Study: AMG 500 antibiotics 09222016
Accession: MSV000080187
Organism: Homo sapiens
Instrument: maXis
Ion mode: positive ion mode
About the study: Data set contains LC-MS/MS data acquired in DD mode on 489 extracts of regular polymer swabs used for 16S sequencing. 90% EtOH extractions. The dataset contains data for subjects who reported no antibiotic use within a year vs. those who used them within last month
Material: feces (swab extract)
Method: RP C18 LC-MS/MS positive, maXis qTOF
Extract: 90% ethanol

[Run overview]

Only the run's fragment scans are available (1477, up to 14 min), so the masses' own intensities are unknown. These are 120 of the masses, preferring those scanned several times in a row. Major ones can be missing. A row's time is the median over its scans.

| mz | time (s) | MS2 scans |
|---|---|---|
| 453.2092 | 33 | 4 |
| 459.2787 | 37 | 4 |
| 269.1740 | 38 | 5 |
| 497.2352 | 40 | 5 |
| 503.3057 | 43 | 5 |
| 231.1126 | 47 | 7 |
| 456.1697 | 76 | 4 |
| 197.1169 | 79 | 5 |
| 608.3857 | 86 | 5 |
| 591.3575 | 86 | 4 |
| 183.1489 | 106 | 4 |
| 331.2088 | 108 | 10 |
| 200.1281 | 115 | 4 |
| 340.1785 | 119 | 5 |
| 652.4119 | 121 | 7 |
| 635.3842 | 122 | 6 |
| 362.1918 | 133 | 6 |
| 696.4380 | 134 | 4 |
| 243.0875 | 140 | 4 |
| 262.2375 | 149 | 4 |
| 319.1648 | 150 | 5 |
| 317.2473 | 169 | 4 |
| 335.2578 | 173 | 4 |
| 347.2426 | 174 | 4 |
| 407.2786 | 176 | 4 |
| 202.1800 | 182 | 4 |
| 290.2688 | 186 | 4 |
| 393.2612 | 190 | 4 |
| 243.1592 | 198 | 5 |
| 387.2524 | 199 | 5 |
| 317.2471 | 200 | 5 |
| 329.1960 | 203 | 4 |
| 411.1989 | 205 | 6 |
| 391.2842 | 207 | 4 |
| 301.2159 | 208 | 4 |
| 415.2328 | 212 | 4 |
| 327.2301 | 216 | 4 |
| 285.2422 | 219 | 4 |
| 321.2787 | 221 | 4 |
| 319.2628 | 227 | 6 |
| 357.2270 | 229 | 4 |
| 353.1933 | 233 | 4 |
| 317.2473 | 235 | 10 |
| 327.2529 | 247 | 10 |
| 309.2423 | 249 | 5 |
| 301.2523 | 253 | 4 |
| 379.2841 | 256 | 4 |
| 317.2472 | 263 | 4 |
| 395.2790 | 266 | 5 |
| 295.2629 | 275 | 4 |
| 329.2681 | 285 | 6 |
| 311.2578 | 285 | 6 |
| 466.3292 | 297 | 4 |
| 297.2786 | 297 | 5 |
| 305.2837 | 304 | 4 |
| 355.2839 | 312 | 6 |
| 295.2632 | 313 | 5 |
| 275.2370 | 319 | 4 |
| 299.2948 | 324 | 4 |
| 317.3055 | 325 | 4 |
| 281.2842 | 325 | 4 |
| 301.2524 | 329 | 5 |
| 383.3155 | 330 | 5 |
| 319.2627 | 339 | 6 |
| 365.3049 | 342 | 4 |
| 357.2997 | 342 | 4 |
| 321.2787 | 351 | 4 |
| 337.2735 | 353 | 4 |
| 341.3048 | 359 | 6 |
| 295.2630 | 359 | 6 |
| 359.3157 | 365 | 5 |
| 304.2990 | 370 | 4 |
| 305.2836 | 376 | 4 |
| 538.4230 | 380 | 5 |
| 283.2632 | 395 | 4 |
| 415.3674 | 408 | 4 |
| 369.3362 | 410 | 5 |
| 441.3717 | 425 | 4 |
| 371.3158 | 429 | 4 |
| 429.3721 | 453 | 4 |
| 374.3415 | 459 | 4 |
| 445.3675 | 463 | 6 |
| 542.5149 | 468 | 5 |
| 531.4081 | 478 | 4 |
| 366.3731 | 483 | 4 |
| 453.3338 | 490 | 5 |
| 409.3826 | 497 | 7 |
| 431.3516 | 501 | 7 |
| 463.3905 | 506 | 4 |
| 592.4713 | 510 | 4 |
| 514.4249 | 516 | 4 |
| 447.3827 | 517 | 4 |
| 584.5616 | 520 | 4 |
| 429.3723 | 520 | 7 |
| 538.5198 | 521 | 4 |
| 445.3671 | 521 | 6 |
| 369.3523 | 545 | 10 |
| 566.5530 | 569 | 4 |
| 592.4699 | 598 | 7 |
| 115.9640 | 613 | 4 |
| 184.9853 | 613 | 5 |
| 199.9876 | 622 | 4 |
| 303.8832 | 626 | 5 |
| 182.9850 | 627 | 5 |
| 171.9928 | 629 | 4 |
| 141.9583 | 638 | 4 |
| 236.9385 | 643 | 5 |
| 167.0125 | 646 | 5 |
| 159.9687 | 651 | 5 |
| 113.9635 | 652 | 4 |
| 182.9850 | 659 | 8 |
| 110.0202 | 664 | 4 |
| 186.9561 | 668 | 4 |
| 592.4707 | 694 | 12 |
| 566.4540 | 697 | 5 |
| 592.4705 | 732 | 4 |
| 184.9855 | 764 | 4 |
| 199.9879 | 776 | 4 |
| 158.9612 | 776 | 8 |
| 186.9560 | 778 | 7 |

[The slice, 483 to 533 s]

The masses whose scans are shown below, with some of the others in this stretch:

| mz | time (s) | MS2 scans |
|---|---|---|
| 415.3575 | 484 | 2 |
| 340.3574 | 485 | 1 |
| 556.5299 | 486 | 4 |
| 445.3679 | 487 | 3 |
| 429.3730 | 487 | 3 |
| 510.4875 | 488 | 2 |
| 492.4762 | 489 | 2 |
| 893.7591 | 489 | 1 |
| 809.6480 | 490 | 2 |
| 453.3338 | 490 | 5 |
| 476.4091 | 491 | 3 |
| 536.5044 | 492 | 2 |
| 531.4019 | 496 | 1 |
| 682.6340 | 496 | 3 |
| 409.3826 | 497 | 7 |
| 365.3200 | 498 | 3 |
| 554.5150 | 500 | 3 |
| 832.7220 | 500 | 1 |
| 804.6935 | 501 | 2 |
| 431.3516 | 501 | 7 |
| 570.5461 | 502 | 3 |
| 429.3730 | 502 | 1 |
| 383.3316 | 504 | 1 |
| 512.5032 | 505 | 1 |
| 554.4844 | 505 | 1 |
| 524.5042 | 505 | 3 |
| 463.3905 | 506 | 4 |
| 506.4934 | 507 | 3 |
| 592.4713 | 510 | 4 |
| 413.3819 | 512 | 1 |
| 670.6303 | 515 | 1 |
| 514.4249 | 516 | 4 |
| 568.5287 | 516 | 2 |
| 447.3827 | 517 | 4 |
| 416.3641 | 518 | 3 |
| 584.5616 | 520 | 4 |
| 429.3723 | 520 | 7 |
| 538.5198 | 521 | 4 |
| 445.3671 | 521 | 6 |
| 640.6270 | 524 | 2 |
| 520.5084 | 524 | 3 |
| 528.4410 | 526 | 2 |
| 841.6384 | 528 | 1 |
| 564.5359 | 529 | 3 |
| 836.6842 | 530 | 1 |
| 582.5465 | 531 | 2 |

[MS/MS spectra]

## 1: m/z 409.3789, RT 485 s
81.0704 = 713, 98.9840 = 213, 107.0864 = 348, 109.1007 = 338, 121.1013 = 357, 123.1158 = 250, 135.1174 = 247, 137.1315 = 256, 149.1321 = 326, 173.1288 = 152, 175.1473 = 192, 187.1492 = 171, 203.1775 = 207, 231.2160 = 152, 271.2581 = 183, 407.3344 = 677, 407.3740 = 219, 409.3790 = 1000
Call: Small ions: 149.1321 C11H17+, 137.1315 C10H17+, 135.1174 C10H15+, 123.1158 C9H15+, 121.1013 C9H13+, 109.1007 C8H13+, 81.0704 C6H9+.

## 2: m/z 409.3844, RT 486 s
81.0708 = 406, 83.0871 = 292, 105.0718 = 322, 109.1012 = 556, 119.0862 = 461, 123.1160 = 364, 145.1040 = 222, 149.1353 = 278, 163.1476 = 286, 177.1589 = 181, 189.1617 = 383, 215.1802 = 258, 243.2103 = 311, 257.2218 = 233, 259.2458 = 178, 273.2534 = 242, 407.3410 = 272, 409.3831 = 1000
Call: The ion is C30H49+. This scan alone may not settle the call.

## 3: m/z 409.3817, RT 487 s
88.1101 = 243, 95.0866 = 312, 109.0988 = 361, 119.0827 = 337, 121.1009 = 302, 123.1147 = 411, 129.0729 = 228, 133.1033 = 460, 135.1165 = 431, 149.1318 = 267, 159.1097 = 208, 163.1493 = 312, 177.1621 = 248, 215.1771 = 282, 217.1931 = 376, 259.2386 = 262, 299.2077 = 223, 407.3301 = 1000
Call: Tentative composition C30H49+. Some main peaks are unassigned, so the spectrum may be mixed.

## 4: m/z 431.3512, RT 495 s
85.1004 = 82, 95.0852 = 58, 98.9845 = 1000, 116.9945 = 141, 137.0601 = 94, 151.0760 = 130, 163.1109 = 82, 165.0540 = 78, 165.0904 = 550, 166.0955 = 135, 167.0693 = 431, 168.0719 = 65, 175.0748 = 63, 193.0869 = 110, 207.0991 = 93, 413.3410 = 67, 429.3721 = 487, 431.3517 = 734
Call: Tentative composition C28H47O3+. This scan alone may not settle the call.

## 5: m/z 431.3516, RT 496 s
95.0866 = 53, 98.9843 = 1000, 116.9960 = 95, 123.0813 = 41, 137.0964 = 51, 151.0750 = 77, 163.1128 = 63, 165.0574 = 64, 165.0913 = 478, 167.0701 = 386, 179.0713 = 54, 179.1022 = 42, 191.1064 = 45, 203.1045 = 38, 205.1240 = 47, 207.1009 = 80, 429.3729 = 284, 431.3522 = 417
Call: Tentative composition C28H47O3+. This scan alone may not settle the call.

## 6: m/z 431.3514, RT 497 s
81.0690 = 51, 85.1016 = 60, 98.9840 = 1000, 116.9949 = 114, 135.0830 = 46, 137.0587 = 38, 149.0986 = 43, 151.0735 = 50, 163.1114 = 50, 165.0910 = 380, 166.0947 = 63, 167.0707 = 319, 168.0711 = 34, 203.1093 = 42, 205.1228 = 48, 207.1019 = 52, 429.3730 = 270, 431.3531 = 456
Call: Tentative composition C28H47O3+. This scan alone may not settle the call. Some main peaks are unassigned, so the spectrum may be mixed.

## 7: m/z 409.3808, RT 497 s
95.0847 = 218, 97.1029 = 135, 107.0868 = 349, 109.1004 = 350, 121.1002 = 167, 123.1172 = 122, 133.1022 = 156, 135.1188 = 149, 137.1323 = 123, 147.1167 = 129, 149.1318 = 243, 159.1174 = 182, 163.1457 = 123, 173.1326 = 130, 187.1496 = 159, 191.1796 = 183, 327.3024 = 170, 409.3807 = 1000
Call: Tentative composition C30H49+.
Fragment ions: 95.0847 C7H11+ | 109.1004 C8H13+ | 121.1002 C9H13+ | 123.1172 C9H15+ | 137.1323 C10H17+ | 147.1167 C11H15+ | 149.1318 C11H17+ | 159.1174 C12H15+ | 173.1326 C13H17+ | 191.1796 C14H23+ | 327.3024 C24H39+ | 409.3807 C30H49+ precursor

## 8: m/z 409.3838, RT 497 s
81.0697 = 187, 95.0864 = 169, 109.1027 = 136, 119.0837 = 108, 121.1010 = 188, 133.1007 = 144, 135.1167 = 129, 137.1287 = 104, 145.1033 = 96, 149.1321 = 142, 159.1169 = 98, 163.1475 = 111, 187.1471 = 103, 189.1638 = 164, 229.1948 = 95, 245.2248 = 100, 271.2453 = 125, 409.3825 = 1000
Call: Tentative composition C30H49+.
Fragment ions: 81.0697 C6H9+ | 121.1010 C9H13+ | 133.1007 C10H13+ | 135.1167 C10H15+ | 149.1321 C11H17+ | 159.1169 C12H15+ | 163.1475 C12H19+ | 187.1471 C14H19+ | 189.1638 C14H21+ | 229.1948 C17H25+ | 245.2248 C18H29+ | 409.3825 C30H49+ precursor

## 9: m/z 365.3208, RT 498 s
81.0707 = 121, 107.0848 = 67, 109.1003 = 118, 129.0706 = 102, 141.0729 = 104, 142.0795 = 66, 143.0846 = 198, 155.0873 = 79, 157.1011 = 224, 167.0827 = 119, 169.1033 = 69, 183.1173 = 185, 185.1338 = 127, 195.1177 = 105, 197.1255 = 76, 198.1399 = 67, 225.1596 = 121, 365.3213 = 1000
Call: Tentative composition C27H41+.

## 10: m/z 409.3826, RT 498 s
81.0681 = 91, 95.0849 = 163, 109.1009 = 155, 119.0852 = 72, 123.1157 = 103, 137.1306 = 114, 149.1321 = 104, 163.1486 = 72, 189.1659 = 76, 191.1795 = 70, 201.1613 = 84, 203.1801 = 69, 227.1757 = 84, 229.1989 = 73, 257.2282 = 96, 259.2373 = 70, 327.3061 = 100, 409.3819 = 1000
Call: The ion is C30H49+.

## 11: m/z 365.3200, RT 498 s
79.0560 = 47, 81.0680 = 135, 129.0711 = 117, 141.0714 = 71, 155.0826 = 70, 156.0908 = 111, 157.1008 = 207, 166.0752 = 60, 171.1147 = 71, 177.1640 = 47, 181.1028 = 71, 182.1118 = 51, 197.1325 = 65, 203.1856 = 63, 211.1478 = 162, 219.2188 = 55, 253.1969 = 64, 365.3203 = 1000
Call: Tentative composition C27H41+.

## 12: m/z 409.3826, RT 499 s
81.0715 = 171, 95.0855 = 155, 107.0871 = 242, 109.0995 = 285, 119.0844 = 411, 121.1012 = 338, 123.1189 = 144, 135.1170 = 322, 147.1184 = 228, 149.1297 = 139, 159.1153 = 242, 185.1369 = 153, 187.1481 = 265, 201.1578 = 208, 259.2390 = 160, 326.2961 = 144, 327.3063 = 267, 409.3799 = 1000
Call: Tentative composition C30H49+.

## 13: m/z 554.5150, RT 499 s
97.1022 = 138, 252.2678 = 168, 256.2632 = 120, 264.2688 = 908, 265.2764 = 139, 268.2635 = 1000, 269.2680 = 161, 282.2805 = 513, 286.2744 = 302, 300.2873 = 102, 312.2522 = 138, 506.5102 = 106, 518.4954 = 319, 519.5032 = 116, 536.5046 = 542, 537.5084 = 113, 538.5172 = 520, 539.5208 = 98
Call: C34H68NO4+; most likely C34H67NO4 as [M+H]+. No structure assigned. Likely class: Sphingolipids.
Fragment ions: 252.2678 C17H34N+ | 256.2632 C16H34NO+ | 264.2688 C18H34N+ | 268.2635 C17H34NO+ | 286.2744 C17H36NO2+ | 312.2522 C18H34NO3+ | 536.5046 C34H66NO3+

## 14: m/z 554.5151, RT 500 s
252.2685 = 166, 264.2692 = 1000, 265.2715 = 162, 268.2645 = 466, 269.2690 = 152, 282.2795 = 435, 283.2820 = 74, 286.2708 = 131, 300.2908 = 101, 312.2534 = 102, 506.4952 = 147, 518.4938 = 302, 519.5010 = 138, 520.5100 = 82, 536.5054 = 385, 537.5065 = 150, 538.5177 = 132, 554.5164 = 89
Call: C34H68NO4+; most likely C34H67NO4 as [M+H]+. No structure assigned. Likely class: Sphingolipids.
Fragment ions: 252.2685 C17H34N+ | 264.2692 C18H34N+ | 268.2645 C17H34NO+ | 282.2795 C18H36NO+ | 300.2908 C18H38NO2+ | 312.2534 C18H34NO3+ | 518.4938 C34H64NO2+ | 536.5054 C34H66NO3+ | 554.5164 C34H68NO4+ precursor

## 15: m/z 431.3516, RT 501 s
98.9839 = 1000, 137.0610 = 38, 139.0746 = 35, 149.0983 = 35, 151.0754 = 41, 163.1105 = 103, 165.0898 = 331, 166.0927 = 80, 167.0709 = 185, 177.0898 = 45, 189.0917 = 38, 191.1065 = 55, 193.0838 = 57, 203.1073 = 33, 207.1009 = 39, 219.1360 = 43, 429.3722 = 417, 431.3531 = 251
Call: Tentative composition C28H47O3+. This scan alone may not settle the call. Some main peaks are unassigned, so the spectrum may be mixed.

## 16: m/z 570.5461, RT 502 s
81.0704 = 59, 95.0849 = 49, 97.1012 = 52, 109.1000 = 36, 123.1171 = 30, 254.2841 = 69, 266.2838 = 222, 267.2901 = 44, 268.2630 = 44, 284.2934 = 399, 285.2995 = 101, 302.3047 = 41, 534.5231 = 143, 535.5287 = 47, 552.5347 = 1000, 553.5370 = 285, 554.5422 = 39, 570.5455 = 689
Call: Tentatively the lipid Cer 35:0;O3 (C35H71NO4, [M+H]+).
Fragment ions: 81.0704 C6H9+ | 95.0849 C7H11+ | 97.1012 C7H13+ | 254.2841 C17H36N+ | 266.2838 C18H36N+ | 268.2630 C17H34NO+ | 284.2934 C18H38NO+ | 302.3047 C18H40NO2+ | 534.5231 C35H68NO2+ | 552.5347 C35H70NO3+ | 570.5455 C35H72NO4+ precursor

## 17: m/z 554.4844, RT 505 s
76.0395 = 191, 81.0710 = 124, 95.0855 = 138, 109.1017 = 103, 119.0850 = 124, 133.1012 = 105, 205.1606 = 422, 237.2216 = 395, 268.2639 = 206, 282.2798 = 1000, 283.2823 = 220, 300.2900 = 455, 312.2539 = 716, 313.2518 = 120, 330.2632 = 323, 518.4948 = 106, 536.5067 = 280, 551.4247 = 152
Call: Small ions: 133.1012 C10H13+, 119.0850 C9H11+, 109.1017 C8H13+, 95.0855 C7H11+, 76.0395 C2H6NO2+.

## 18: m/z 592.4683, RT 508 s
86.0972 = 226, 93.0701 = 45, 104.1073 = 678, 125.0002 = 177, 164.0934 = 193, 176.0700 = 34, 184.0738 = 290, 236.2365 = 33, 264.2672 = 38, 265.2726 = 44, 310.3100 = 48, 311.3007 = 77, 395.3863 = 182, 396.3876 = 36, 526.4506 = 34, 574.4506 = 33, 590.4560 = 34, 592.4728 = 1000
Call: C32H67NO6P+; most likely C32H66NO6P as [M+H]+. No structure assigned. Likely class: Glycerophospholipids.
Fragment ions: 86.0972 C5H12N+ | 93.0701 C7H9+ | 104.1073 C5H14NO+ | 125.0002 C2H6O4P+ | 176.0700 C10H10NO2+ | 184.0738 C5H15NO4P+ | 236.2365 C16H30N+ | 264.2672 C18H34N+ | 310.3100 C20H40NO+ | 395.3863 C26H51O2+ | 592.4728 C32H67NO6P+ precursor

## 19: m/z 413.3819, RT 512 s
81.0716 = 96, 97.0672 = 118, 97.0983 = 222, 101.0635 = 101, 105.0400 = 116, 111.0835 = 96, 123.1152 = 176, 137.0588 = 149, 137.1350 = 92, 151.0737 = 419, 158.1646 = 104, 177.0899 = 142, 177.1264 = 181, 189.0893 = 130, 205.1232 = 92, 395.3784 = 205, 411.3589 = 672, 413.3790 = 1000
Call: Small ions: 158.1646 C8H20N3+.

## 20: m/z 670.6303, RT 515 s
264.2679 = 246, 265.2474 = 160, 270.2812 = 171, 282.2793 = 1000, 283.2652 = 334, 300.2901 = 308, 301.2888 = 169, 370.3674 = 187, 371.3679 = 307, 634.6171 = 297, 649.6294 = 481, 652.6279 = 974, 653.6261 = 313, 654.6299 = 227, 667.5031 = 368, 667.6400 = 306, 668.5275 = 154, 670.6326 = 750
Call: No confident match or formula.

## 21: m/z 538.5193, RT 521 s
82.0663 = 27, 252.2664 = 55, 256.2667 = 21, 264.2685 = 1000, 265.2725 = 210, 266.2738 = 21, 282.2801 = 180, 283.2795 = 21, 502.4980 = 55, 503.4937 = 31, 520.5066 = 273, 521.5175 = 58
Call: The fragments point to ceramide: Cer 18:1;O2/16:0, C34H67NO3, [M+H]+.
Fragment ions: 264.2685 C18H34N+ | 282.2801 C18H36NO+ | 502.4980 C34H64NO+ | 520.5066 C34H66NO2+

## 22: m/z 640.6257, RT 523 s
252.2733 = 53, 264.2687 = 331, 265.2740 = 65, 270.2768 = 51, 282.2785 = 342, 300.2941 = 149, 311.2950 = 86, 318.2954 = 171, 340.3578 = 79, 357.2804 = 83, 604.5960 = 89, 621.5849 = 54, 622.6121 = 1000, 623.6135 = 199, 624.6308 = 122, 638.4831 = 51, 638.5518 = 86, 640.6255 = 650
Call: C40H82NO4+; most likely C40H81NO4 as [M+H]+. No structure assigned. Likely class: Sphingolipids.
Fragment ions: 264.2687 C18H34N+ | 282.2785 C18H36NO+ | 311.2950 C20H39O2+ | 340.3578 C22H46NO+ | 622.6121 C40H80NO3+ | 640.6255 C40H82NO4+ precursor

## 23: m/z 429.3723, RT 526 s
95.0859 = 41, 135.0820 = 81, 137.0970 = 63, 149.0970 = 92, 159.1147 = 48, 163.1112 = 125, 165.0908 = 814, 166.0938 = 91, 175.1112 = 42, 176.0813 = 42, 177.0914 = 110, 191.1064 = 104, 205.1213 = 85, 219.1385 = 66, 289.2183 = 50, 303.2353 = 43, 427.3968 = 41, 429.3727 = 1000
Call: The ion is C29H49O2+. Likely class: Prenol lipids.
Fragment ions: 95.0859 C7H11+ | 163.1112 C11H15O+ | 165.0908 C10H13O2+ | 175.1112 C12H15O+ | 177.0914 C11H13O2+ | 191.1064 C12H15O2+ | 205.1213 C13H17O2+ | 219.1385 C14H19O2+ | 429.3727 C29H49O2+ precursor
Possible structures for C29H48O2 [M+H]+ (probability): Cc1c(C)c2c(c(C)c1O)CCC(C)(C=CCC(C)CCCC(C)CCCC(C)C)O2: 0.26 | something else: 0.74

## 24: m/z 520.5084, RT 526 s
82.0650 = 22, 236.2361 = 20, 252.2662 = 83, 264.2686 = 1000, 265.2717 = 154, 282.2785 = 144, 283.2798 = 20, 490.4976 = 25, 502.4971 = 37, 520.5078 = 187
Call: Appears at about the same time as scan 21, and the two masses fit one molecule, C34H67NO3, as [M+H]+ there and [M+H-H2O]+ here. That would make the ion C34H66NO2+.
Fragment ions: 264.2686 C18H34N+ | 282.2785 C18H36NO+ | 520.5078 C34H66NO2+ precursor

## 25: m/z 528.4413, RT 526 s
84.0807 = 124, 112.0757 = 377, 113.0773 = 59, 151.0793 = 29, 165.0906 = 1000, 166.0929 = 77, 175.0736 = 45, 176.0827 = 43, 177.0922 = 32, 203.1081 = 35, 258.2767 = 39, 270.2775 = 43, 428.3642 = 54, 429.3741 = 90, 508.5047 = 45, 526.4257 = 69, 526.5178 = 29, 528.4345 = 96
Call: Tentative composition C34H58NO3+.
Fragment ions: 84.0807 C5H10N+ | 112.0757 C6H10NO+ | 165.0906 C10H13O2+ | 270.2775 C17H36NO+ | 429.3741 C29H49O2+ | 528.4345 C34H58NO3+ precursor

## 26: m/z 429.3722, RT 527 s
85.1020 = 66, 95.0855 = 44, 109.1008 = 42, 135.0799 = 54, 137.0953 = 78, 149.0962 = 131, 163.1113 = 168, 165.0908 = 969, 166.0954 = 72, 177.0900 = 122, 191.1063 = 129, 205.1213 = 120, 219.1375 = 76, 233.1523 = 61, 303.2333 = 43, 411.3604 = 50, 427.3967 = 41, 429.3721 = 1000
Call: The ion is C29H49O2+. Likely class: Prenol lipids.
Fragment ions: 85.1020 C6H13+ | 95.0855 C7H11+ | 109.1008 C8H13+ | 135.0799 C9H11O+ | 137.0953 C9H13O+ | 149.0962 C10H13O+ | 163.1113 C11H15O+ | 165.0908 C10H13O2+ | 177.0900 C11H13O2+ | 191.1063 C12H15O2+ | 205.1213 C13H17O2+ | 219.1375 C14H19O2+ | 233.1523 C15H21O2+ | 411.3604 C29H47O+ | 429.3721 C29H49O2+ precursor

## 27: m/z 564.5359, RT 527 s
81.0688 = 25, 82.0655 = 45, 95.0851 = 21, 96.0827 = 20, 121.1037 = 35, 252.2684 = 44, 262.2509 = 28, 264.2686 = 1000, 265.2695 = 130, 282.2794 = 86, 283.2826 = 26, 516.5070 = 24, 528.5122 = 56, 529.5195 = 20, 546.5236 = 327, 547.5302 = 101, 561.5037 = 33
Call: Lipid: Cer 18:1;O2/18:1 (C36H69NO3, [M+H]+).
Fragment ions: 82.0655 C5H8N+ | 252.2684 C17H34N+ | 264.2686 C18H34N+ | 282.2794 C18H36NO+ | 528.5122 C36H66NO+ | 546.5236 C36H68NO2+

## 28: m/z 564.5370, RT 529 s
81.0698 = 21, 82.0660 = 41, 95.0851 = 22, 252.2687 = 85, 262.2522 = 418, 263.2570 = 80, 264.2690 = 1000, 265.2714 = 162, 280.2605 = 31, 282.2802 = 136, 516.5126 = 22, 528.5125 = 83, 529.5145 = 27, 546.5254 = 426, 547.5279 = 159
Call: Fragments are those of a ceramide. Mass fits Cer 36:2;O2, C36H69NO3, as [M+H]+.
Fragment ions: 82.0660 C5H8N+ | 252.2687 C17H34N+ | 262.2522 C18H32N+ | 264.2690 C18H34N+ | 528.5125 C36H66NO+ | 546.5254 C36H68NO2+

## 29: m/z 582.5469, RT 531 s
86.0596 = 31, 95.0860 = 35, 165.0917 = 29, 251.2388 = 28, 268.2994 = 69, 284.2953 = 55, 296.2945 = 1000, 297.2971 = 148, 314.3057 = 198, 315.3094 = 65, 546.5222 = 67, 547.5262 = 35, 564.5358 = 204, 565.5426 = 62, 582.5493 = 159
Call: Tentative composition C36H72NO4+. This scan alone may not settle the call.
Fragment ions: 268.2994 C18H38N+ | 284.2953 C18H38NO+ | 296.2945 C19H38NO+ | 314.3057 C19H40NO2+ | 546.5222 C36H68NO2+ | 564.5358 C36H70NO3+ | 582.5493 C36H72NO4+ precursor

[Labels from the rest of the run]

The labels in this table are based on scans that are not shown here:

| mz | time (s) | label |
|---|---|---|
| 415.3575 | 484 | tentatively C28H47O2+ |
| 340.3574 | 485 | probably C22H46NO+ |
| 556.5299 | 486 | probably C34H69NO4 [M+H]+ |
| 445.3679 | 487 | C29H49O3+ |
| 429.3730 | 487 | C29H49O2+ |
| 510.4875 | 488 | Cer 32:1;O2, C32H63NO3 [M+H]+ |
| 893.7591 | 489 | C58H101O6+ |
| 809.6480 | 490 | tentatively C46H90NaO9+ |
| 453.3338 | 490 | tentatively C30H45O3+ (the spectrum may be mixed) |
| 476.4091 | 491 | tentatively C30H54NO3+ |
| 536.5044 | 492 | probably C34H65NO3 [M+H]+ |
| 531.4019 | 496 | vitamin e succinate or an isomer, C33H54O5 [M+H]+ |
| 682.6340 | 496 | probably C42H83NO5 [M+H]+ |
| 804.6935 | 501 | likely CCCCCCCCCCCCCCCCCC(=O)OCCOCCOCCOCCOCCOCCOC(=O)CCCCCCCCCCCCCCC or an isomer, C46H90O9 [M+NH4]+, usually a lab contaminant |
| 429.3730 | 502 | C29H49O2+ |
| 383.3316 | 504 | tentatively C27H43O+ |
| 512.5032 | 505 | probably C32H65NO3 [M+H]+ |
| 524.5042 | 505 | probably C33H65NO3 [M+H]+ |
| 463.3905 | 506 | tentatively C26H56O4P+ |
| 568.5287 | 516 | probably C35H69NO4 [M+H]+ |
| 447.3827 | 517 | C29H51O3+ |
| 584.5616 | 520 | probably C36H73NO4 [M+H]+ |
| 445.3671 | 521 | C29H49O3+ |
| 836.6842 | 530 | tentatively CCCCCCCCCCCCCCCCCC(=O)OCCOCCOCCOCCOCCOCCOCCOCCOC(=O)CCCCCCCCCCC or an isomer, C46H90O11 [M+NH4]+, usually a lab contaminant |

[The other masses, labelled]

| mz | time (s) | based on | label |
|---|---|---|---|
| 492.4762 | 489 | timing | probably [M+H-H2O]+ of the molecule that gives 510.4875 (Cer 32:1;O2) |
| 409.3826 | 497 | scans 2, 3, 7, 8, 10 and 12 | probably C30H49+ |
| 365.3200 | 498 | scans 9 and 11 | tentatively C27H41+ |
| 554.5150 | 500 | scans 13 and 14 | probably C34H67NO4 [M+H]+ |
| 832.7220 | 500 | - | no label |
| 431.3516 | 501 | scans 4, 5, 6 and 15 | tentatively C28H47O3+ |
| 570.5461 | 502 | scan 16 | tentatively Cer 35:0;O3, C35H71NO4 [M+H]+ |
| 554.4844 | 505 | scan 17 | no label |
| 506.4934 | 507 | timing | probably [M+H-H2O]+ of the molecule that gives 524.5042 (C33H65NO3) |
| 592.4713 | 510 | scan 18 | probably C32H66NO6P [M+H]+ |
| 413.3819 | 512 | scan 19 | no label |
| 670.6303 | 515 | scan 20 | no label |
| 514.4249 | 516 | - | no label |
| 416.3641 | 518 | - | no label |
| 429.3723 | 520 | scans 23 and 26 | C29H49O2+ |
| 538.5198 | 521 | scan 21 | Cer 18:1;O2/16:0, C34H67NO3 [M+H]+ |
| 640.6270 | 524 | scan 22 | probably C40H81NO4 [M+H]+ |
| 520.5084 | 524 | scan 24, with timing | probably [M+H-H2O]+ of the molecule that gives 538.5198 (Cer 18:1;O2/16:0) |
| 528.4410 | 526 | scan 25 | tentatively C34H58NO3+ |
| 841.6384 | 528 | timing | probably [M+Na]+ of the molecule that gives 836.6842 (C46H90O11), usually a lab contaminant |
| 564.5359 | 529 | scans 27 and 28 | Cer 18:1;O2/18:1, C36H69NO3 [M+H]+ |
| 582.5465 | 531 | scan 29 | tentatively C36H72NO4+ |

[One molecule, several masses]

- At 488 s, 2 masses probably come from one molecule, Cer 32:1;O2 (C32H63NO3): 510.4875 [M+H]+ and 492.4762 [M+H-H2O]+.
- At 505 s, 2 masses probably come from one molecule, C33H65NO3: 524.5042 [M+H]+ and 506.4934 [M+H-H2O]+.
- At 521 s, 2 masses probably come from one molecule, Cer 18:1;O2/16:0 (C34H67NO3): 538.5198 [M+H]+ and 520.5084 [M+H-H2O]+.
- At 530 s, 2 masses probably come from one molecule, tentatively CCCCCCCCCCCCCCCCCC(=O)OCCOCCOCCOCCOCCOCCOCCOCCOC(=O)CCCCCCCCCCC or an isomer (C46H90O11), usually a lab contaminant: 836.6842 [M+NH4]+ and 841.6384 [M+Na]+.